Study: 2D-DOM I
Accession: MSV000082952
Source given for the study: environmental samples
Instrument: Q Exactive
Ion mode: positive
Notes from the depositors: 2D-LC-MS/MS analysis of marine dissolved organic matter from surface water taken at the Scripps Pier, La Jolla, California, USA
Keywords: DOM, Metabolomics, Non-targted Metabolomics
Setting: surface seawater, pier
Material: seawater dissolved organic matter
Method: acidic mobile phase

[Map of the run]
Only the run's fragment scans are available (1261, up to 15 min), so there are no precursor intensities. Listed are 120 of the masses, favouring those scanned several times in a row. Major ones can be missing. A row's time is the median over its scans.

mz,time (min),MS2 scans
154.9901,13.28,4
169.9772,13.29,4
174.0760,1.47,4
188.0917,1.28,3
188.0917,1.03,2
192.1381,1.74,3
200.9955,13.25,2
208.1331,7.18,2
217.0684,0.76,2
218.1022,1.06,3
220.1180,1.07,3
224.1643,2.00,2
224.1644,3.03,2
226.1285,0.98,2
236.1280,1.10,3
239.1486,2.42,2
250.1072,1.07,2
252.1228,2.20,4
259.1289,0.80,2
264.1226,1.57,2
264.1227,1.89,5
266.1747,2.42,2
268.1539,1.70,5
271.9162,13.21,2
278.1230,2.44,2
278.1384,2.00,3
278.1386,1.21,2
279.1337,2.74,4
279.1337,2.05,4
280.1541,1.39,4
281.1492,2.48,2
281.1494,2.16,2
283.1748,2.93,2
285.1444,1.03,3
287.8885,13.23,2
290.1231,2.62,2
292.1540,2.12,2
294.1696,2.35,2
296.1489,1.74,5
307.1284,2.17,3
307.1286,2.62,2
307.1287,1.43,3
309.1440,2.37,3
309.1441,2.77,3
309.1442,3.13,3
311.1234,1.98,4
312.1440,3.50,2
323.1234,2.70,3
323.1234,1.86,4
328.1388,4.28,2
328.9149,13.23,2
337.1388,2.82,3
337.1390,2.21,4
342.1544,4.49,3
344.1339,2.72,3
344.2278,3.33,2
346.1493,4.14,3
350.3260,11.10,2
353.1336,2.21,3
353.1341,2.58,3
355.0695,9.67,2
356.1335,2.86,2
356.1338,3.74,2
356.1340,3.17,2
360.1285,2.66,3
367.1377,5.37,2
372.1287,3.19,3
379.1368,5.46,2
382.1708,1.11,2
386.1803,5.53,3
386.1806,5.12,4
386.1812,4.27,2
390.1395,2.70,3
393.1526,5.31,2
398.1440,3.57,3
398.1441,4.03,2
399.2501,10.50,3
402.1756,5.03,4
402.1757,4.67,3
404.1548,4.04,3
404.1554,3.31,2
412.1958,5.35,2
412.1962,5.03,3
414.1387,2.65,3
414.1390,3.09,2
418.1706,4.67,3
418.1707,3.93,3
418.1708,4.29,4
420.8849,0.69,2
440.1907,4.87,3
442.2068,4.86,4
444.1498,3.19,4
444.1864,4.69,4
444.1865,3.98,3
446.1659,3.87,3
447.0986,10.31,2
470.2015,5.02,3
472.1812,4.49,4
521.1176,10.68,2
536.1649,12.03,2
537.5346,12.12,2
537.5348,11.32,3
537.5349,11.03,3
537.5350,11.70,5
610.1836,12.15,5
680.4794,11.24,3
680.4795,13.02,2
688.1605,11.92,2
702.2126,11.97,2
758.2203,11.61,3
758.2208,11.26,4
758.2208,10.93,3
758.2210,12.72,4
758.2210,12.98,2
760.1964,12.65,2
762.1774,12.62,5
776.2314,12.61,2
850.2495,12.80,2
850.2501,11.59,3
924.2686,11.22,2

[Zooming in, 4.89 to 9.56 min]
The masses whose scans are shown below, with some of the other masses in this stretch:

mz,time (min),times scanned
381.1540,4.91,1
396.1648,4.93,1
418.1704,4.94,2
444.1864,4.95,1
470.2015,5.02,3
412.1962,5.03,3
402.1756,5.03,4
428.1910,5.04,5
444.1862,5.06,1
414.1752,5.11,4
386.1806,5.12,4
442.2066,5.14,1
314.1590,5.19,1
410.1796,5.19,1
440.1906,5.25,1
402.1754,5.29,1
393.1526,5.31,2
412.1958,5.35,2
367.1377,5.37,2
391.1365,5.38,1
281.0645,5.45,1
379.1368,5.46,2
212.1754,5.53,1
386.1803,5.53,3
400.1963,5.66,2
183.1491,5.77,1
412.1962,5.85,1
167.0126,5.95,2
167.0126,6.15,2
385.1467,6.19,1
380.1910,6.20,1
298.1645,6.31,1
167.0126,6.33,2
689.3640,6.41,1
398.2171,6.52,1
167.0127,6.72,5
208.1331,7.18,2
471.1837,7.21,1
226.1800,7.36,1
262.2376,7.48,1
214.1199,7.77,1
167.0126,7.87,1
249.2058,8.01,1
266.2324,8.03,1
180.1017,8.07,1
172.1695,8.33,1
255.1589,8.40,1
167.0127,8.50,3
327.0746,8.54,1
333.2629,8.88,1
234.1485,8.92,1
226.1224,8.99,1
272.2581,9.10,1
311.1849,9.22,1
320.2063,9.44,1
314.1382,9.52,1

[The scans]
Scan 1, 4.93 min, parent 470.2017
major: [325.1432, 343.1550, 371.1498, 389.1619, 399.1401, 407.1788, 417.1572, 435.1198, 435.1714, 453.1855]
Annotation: The ion is C22H32NO10+.

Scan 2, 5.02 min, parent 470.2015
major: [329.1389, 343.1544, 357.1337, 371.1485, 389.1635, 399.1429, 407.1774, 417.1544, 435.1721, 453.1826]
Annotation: The ion is C22H32NO10+. Confidence 0.99.
Peak assignments: 329.1389 C19H21O5+; 343.1544 C20H23O5+; 357.1337 C20H21O6+; 371.1485 C21H23O6+; 399.1429 C22H23O7+; 407.1774 C17H29NO10+•; 417.1544 C22H25O8+ (2 H2O + NH3 lost)

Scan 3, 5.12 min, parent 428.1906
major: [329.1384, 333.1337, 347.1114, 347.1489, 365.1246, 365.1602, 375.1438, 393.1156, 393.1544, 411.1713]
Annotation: C20H30NO9+; most likely C20H26O9 as [M+NH4]+. No structure assigned. Confidence 0.97.
Peak assignments: 329.1384 C19H21O5+; 333.1337 C18H21O6+; 347.1489 C19H23O6+; 365.1246 C18H21O8+; 365.1602 C19H25O7+ (CH5NO2 lost); 375.1438 C20H23O7+ (2 H2O + NH3 lost); 393.1544 C20H25O8+ (H2O + NH3 lost)

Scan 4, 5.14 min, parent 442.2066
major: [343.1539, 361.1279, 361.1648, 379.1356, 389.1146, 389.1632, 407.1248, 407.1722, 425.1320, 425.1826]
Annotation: C21H32NO9+; most likely C21H28O9 as [M+NH4]+. No structure assigned.

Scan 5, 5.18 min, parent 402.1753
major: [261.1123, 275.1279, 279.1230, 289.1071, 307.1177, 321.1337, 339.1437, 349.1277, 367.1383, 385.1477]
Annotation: C18H28NO9+; most likely C18H24O9 as [M+NH4]+. No structure assigned. Confidence 0.96.
Peak assignments: 261.1123 C15H17O4+; 275.1279 C16H19O4+; 279.1230 C15H19O5+; 289.1071 C16H17O5+; 307.1177 C16H19O6+; 321.1337 C17H21O6+; 339.1437 C17H23O7+ (CH5NO2 lost); 349.1277 C18H21O7+ (2 H2O + NH3 lost); 367.1383 C18H23O8+ (H2O + NH3 lost)

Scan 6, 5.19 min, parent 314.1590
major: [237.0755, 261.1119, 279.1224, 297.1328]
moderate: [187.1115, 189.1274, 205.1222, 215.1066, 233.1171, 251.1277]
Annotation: C15H24NO6+; most likely C15H20O6 as [M+NH4]+. No structure assigned. Confidence 0.99.
Peak assignments: 187.1115 C13H15O+; 189.1274 C13H17O+; 205.1222 C13H17O2+; 215.1066 C14H15O2+; 233.1171 C14H17O3+; 237.0755 C12H13O5+; 251.1277 C14H19O4+ (CH5NO2 lost); 261.1119 C15H17O4+ (2 H2O + NH3 lost); 279.1224 C15H19O5+ (H2O + NH3 lost); 297.1328 C15H21O6+ (NH3 lost)

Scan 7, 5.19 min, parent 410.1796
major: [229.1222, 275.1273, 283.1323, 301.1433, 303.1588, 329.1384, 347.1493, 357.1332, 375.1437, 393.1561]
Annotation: C20H28NO8+; most likely C20H24O8 as [M+NH4]+. No structure assigned. Confidence 0.95.
Peak assignments: 229.1222 C15H17O2+; 275.1273 C16H19O4+; 283.1323 C18H19O3+; 301.1433 C18H21O4+; 303.1588 C18H23O4+; 329.1384 C19H21O5+; 347.1493 C19H23O6+ (CH5NO2 lost); 357.1332 C20H21O6+ (2 H2O + NH3 lost); 375.1437 C20H23O7+ (H2O + NH3 lost); 393.1561 C20H25O8+ (NH3 lost)

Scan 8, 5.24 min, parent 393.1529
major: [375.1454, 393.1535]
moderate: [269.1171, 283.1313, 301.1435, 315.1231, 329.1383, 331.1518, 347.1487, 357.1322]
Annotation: Best ion formula, uncertain: C20H25O8+. Confidence 0.63.
Peak assignments: 269.1171 C17H17O3+; 301.1435 C18H21O4+ (C2H4O4 lost); 315.1231 C18H19O5+ (C2H6O3 lost); 329.1383 C19H21O5+ (CH2O2 + H2O lost); 347.1487 C19H23O6+ (CH2O2 lost); 357.1322 C20H21O6+ (2 H2O lost); 375.1454 C20H23O7+ (H2O lost); 393.1535 C20H25O8+ precursor

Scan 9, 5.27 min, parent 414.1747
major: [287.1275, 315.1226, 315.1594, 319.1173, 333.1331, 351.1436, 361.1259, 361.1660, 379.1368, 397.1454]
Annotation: C19H28NO9+; most likely C19H24O9 as [M+NH4]+. No structure assigned. Confidence 0.96.
Peak assignments: 287.1275 C17H19O4+; 315.1226 C18H19O5+; 319.1173 C17H19O6+; 333.1331 C18H21O6+; 351.1436 C18H23O7+ (CH5NO2 lost)

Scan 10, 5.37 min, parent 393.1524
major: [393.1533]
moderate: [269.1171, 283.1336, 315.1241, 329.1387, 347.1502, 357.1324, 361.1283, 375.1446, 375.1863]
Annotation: Best ion formula, uncertain: C20H25O8+. May be an in-source fragment. Confidence 0.82.
Peak assignments: 269.1171 C17H17O3+; 283.1336 C18H19O3+; 315.1241 C18H19O5+ (C2H6O3 lost); 329.1387 C19H21O5+ (CH2O2 + H2O lost); 347.1502 C19H23O6+ (CH2O2 lost); 357.1324 C20H21O6+ (2 H2O lost); 361.1283 C19H21O7+ (CH4O lost); 375.1446 C20H23O7+ (H2O lost); 393.1533 C20H25O8+ precursor

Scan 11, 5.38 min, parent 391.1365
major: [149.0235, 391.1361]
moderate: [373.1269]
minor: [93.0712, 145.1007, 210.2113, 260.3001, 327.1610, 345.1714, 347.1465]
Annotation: Best ion formula, uncertain: C18H24NaO8+. This ion alone may not settle the call. Confidence 0.72.
Peak assignments: 145.1007 C11H13+; 149.0235 C8H5O3+; 347.1465 C17H24NaO6+ (CO2 lost); 373.1269 C18H22NaO7+ (H2O lost); 391.1361 C18H24NaO8+ precursor

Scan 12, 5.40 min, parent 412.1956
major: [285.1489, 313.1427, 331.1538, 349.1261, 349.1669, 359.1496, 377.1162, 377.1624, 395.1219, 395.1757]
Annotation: C20H30NO8+; most likely C20H26O8 as [M+NH4]+. No structure assigned.

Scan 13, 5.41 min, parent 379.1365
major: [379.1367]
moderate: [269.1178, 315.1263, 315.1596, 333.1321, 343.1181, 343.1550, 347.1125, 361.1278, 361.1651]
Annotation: Mass differences fit H2O to 361.1278, CH2O2 to 333.1321. No formula scored well. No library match.

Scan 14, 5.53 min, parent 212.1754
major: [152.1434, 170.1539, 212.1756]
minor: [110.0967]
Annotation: C11H22N3O+; most likely C11H21N3O as [M+H]+. No structure assigned. Confidence 0.82.
Peak assignments: 152.1434 C10H18N+ (CH4N2O lost); 170.1539 C10H20NO+ (CH2N2 lost); 212.1756 C11H22N3O+ precursor

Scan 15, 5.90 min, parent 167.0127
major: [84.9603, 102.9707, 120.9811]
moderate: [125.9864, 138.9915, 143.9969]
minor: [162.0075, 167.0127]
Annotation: Reads as inorganic or metal-containing ion. Confidence 0.80.

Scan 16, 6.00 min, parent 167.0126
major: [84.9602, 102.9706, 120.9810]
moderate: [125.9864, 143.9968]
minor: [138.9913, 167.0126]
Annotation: Reads as inorganic or metal-containing ion. Confidence 0.80.

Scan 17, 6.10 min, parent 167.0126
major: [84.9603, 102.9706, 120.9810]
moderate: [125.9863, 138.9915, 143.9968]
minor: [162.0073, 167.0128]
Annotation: Reads as inorganic or metal-containing ion. Confidence 0.80.

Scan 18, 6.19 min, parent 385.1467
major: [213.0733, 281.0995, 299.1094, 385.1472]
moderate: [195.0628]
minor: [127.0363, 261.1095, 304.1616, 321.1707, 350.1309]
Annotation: [M+Na]+ of C16H26O9, probably CC(O)CC(=O)OC(C)CC(=O)OC(C)CC(=O)OC(C)CC(=O)O. Confidence 0.78. Class: Carboxylic acids and derivatives.
Peak assignments: 127.0363 C4H8NaO3+; 195.0628 C8H12NaO4+; 213.0733 C8H14NaO5+; 261.1095 C13H18NaO4+; 281.0995 C12H18NaO6+; 299.1094 C12H20NaO7+ (C4H6O2 lost); 385.1472 C16H26NaO9+ precursor
Chance of each structure for C16H26O9 [M+Na]+: CC(O)CC(=O)OC(C)CC(=O)OC(C)CC(=O)OC(C)CC(=O)O: 78%; other: 22%

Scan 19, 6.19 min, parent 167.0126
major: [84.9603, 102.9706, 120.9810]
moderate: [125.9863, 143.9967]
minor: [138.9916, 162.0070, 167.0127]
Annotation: Reads as inorganic or metal-containing ion. Confidence 0.80.

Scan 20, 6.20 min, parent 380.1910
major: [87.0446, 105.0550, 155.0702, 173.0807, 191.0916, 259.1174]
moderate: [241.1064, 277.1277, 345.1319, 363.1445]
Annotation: Appears at about the same time as scan 18, and the two masses fit one molecule, C16H26O9, as [M+Na]+ there and [M+NH4]+ here. [M+NH4]+ of C16H26O9, probably CC(O)CC(=O)OC(C)CC(=O)OC(C)CC(=O)OC(C)CC(=O)O. Confidence 0.71. Class: Carboxylic acids and derivatives.
Peak assignments: 87.0446 C4H7O2+; 105.0550 C4H9O3+; 155.0702 C8H11O3+; 173.0807 C8H13O4+; 191.0916 C8H15O5+; 259.1174 C12H19O6+; 277.1277 C12H21O7+
Chance of each structure for C16H26O9 [M+NH4]+: CC(O)CC(=O)OC(C)CC(=O)OC(C)CC(=O)OC(C)CC(=O)O: 71%; other: 29%

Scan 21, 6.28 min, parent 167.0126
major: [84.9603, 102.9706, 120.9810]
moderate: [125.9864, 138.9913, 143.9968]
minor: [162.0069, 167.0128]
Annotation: Reads as inorganic or metal-containing ion. Confidence 0.80.

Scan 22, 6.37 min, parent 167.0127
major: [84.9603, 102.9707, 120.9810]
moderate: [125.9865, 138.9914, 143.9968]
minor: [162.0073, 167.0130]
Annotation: Reads as inorganic or metal-containing ion. Confidence 0.80.

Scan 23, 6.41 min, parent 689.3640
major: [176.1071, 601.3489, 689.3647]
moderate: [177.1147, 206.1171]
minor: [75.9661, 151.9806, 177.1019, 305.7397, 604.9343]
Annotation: Ranked ion formulas (unconfirmed): C36H53N2O11+, score 0.19. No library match.

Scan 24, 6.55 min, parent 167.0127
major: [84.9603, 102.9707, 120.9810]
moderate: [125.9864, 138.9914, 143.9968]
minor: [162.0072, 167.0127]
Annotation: Reads as inorganic or metal-containing ion. Confidence 0.80.

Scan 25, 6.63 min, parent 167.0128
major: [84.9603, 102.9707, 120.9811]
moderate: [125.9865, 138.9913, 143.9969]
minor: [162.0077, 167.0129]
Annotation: Reads as inorganic or metal-containing ion. Confidence 0.80.

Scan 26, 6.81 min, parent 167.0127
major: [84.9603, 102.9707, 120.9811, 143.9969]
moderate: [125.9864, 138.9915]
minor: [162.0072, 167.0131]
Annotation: Reads as inorganic or metal-containing ion. Confidence 0.80.

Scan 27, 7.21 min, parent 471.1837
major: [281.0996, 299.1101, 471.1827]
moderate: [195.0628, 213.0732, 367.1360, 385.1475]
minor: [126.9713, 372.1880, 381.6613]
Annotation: [M+Na]+ of C20H32O11, probably CC(O)CC(=O)OC(C)CC(=O)OC(C)CC(=O)OC(C)CC(=O)OC(C)CC(=O)O. Confidence 0.78. Class: Carboxylic acids and derivatives.
Peak assignments: 195.0628 C8H12NaO4+; 213.0732 C8H14NaO5+; 281.0996 C12H18NaO6+; 299.1101 C12H20NaO7+; 367.1360 C16H24NaO8+; 385.1475 C16H26NaO9+ (C4H6O2 lost); 471.1827 C20H32NaO11+ precursor
Chance of each structure for C20H32O11 [M+Na]+: CC(O)CC(=O)OC(C)CC(=O)OC(C)CC(=O)OC(C)CC(=O)OC(C)CC(=O)O: 78%; other: 22%

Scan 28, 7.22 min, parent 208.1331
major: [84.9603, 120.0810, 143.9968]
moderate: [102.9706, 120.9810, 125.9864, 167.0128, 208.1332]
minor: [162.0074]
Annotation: Best ion formula, uncertain: C12H18NO2+. Confidence 0.81.
Peak assignments: 120.0810 C8H10N+ (C4H8O2 lost); 208.1332 C12H18NO2+ precursor

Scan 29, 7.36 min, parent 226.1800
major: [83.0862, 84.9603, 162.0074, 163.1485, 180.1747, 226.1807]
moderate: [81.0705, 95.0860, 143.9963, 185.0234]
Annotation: Best ion formula, uncertain: C13H24NO2+. Confidence 0.80.
Peak assignments: 81.0705 C6H9+; 83.0862 C6H11+; 95.0860 C7H11+; 163.1485 C12H19+ (CH5NO2 lost); 180.1747 C12H22N+ (CH2O2 lost); 226.1807 C13H24NO2+ precursor

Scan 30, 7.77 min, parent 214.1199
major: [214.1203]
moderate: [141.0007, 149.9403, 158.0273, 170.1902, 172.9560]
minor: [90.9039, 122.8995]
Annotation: The ion is C12H17NNaO+. This ion alone may not settle the call.

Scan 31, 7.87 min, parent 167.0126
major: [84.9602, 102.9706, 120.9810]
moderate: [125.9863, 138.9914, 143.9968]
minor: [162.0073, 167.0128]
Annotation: Reads as inorganic or metal-containing ion. Confidence 0.80.

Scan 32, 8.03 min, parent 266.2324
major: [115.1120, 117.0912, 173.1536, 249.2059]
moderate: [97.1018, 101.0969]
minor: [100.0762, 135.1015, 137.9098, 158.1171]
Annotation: [M+NH4]+ of C13H28O4, probably Tri(propylene glycol) butyl ether, CCCCOCC(C)OCC(C)OCC(C)O. Confidence 0.71. Class: Organooxygen compounds.
Peak assignments: 97.1018 C7H13+; 101.0969 C6H13O+; 115.1120 C7H15O+ (*C(C)COCCCC); 117.0912 C6H13O2+ (*CC(C)OCC(C)O); 173.1536 C10H21O2+ (*C(C)COC(C)COCCCC); 249.2059 C13H29O4+ (NH3 lost)
Chance of each structure for C13H28O4 [M+NH4]+: Tri(propylene glycol) butyl ether, CCCCOCC(C)OCC(C)OCC(C)O: 71%; 3-[3-(3-butoxypropoxy)propoxy]propan-1-ol, CCCCOCCCOCCCOCCCO: 8%; other: 21%

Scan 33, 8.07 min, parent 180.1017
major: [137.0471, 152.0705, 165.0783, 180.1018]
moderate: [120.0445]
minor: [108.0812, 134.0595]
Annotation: Tentatively ethyl 4-(methylamino)benzoate, CCOC(=O)c1ccc(NC)cc1 (C10H13NO2, [M+H]+). Confidence 0.54. Class: Benzene and substituted derivatives.
Peak assignments: 120.0445 C7H6NO+ (C3H8O lost); 137.0471 C7H7NO2+•; 152.0705 C8H10NO2+ (C2H4 lost); 165.0783 C9H11NO2+•; 180.1018 C10H14NO2+ precursor
Chance of each structure for C10H13NO2 [M+H]+: ethyl 4-(methylamino)benzoate, CCOC(=O)c1ccc(NC)cc1: 54%; other: 46%

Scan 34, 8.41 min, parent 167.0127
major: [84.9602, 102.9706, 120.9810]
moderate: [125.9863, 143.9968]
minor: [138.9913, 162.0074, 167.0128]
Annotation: Reads as inorganic or metal-containing ion. Confidence 0.80.

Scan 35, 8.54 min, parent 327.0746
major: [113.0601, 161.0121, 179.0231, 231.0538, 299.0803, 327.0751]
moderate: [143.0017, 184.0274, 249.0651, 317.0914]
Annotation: Reads as metal adduct ion. Confidence 0.53.

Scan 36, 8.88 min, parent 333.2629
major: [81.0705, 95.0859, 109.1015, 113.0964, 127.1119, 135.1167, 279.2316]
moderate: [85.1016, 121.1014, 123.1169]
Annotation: C18H37O5+; most likely C18H36O5 as [M+H]+. No structure assigned. Confidence 1.00. Class: Fatty Acyls.
Peak assignments: 81.0705 C6H9+; 85.1016 C6H13+; 95.0859 C7H11+; 109.1015 C8H13+; 113.0964 C7H13O+; 121.1014 C9H13+; 123.1169 C9H15+; 127.1119 C8H15O+; 135.1167 C10H15+; 279.2316 C18H31O2+ (3 H2O lost)
Chance of each structure for C18H36O5 [M+H]+: 9,11,12-trihydroxyoctadecanoic acid, CCCCCCC(O)C(O)CC(O)CCCCCCCC(=O)O: 9%; 10,11,12-trihydroxyoctadecanoic acid, CCCCCCC(O)C(O)C(O)CCCCCCCCC(=O)O: 6%; 9,10,12-trihydroxyoctadecanoic acid, CCCCCCC(O)CC(O)C(O)CCCCCCCC(=O)O: 5%; other: 80%

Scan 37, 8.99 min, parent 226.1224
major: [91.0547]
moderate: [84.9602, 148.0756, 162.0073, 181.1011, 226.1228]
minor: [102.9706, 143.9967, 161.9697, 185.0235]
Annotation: Best ion formula, uncertain: C15H16NO+. Confidence 0.82.
Peak assignments: 91.0547 C7H7+; 148.0756 C9H10NO+ (C6H6 lost); 181.1011 C14H13+ (CH3NO lost); 226.1228 C15H16NO+ precursor

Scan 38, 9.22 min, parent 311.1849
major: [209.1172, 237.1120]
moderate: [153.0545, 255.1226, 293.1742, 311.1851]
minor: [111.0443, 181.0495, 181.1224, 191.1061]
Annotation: C17H27O5+; most likely C17H26O5 as [M+H]+. No structure assigned. Confidence 0.83.
Peak assignments: 111.0443 C6H7O2+; 153.0545 C8H9O3+; 181.0495 C9H9O4+; 191.1061 C12H15O2+; 209.1172 C12H17O3+; 237.1120 C13H17O4+ (C4H10O lost); 255.1226 C13H19O5+ (C4H8 lost); 293.1742 C17H25O4+ (H2O lost); 311.1851 C17H27O5+ precursor

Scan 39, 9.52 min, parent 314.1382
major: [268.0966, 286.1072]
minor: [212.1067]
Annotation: [M+H]+ of C18H19NO4, probably Coumarin 314, CCOC(=O)c1cc2cc3c4c(c2oc1=O)CCCN4CCC3. Confidence 0.88. Class: Coumarins and derivatives.
Peak assignments: 268.0966 C16H14NO3+ (C2H6O lost); 286.1072 C16H16NO4+ (C2H4 lost)
Chance of each structure for C18H19NO4 [M+H]+: Coumarin 314, CCOC(=O)c1cc2cc3c4c(c2oc1=O)CCCN4CCC3: 88%; other: 12%

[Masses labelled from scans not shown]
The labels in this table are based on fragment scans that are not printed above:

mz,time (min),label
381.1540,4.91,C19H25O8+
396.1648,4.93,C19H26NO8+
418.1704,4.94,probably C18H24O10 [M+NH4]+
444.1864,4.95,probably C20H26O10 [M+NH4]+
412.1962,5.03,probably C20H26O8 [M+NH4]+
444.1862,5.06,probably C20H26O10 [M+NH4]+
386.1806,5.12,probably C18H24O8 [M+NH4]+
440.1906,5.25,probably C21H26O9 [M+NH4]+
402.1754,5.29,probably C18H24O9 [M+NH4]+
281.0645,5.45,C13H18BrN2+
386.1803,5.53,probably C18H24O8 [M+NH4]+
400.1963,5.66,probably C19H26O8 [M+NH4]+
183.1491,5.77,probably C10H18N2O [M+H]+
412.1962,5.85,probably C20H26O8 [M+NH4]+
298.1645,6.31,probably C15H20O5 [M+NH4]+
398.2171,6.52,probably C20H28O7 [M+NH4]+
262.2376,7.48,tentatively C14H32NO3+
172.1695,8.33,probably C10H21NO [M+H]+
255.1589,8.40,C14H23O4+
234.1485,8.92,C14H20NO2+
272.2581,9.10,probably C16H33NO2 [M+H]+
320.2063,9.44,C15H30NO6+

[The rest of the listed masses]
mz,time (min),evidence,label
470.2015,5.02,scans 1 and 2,probably C22H32NO10+
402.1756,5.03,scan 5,probably C18H24O9 [M+NH4]+
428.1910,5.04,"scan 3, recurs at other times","probably C20H26O9 [M+NH4]+ (perhaps background, or a peak's tail)"
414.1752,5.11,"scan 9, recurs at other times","probably C19H24O9 [M+NH4]+ (perhaps background, or a peak's tail)"
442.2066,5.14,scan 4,probably C21H28O9 [M+NH4]+
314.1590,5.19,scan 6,probably C15H20O6 [M+NH4]+
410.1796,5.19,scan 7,probably C20H24O8 [M+NH4]+
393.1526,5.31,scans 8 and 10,tentatively C20H25O8+
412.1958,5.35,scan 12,probably C20H26O8 [M+NH4]+
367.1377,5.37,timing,probably [M+H-H2O]+ of the molecule that gives 402.1754 (C18H24O9)
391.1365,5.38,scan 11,tentatively C18H24NaO8+
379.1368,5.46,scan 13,not assigned
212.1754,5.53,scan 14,probably C11H21N3O [M+H]+
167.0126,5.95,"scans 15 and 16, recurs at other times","probably an inorganic or metal-containing ion (perhaps background, or a peak's tail)"
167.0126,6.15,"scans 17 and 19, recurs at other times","probably an inorganic or metal-containing ion (perhaps background, or a peak's tail)"
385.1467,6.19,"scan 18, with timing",probably [M+Na]+ of the molecule that gives 380.1910 (C16H26O9)
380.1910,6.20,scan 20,"likely CC(O)CC(=O)OC(C)CC(=O)OC(C)CC(=O)OC(C)CC(=O)O, C16H26O9 [M+NH4]+"
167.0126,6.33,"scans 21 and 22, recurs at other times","probably an inorganic or metal-containing ion (perhaps background, or a peak's tail)"
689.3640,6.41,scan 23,not assigned
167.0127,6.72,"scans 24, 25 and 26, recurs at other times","probably an inorganic or metal-containing ion (perhaps background, or a peak's tail)"
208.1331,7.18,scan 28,tentatively C12H18NO2+
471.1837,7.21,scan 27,"likely CC(O)CC(=O)OC(C)CC(=O)OC(C)CC(=O)OC(C)CC(=O)OC(C)CC(=O)O, C20H32O11 [M+Na]+"
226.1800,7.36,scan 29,tentatively C13H24NO2+
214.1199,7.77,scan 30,probably C12H17NNaO+
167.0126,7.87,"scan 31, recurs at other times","probably an inorganic or metal-containing ion (perhaps background, or a peak's tail)"
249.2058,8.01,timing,"probably [M+H]+ of the molecule that gives 266.2324 (likely Tri(propylene glycol) butyl ether), usually a lab contaminant"
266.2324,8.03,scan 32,"likely Tri(propylene glycol) butyl ether, C13H28O4 [M+NH4]+, usually a lab contaminant"
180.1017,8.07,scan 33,"tentatively ethyl 4-(methylamino)benzoate, C10H13NO2 [M+H]+"
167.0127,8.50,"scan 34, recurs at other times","probably an inorganic or metal-containing ion (perhaps background, or a peak's tail)"
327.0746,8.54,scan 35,probably a metal adduct ion
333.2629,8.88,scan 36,probably C18H36O5 [M+H]+
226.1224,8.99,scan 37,tentatively C15H16NO+
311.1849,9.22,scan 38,probably C17H26O5 [M+H]+
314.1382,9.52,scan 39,"likely Coumarin 314, C18H19NO4 [M+H]+, usually a lab contaminant"

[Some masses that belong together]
- At 5.29 min, 2 masses probably come from one molecule, C18H24O9: 402.1754 [M+NH4]+ and 367.1377 [M+H-H2O]+.
- At 6.20 min, 2 masses probably come from one molecule, likely CC(O)CC(=O)OC(C)CC(=O)OC(C)CC(=O)OC(C)CC(=O)O (C16H26O9): 380.1910 [M+NH4]+ and 385.1467 [M+Na]+.
- At 8.03 min, 2 masses probably come from one molecule, likely Tri(propylene glycol) butyl ether (C13H28O4), usually a lab contaminant: 266.2324 [M+NH4]+ and 249.2058 [M+H]+.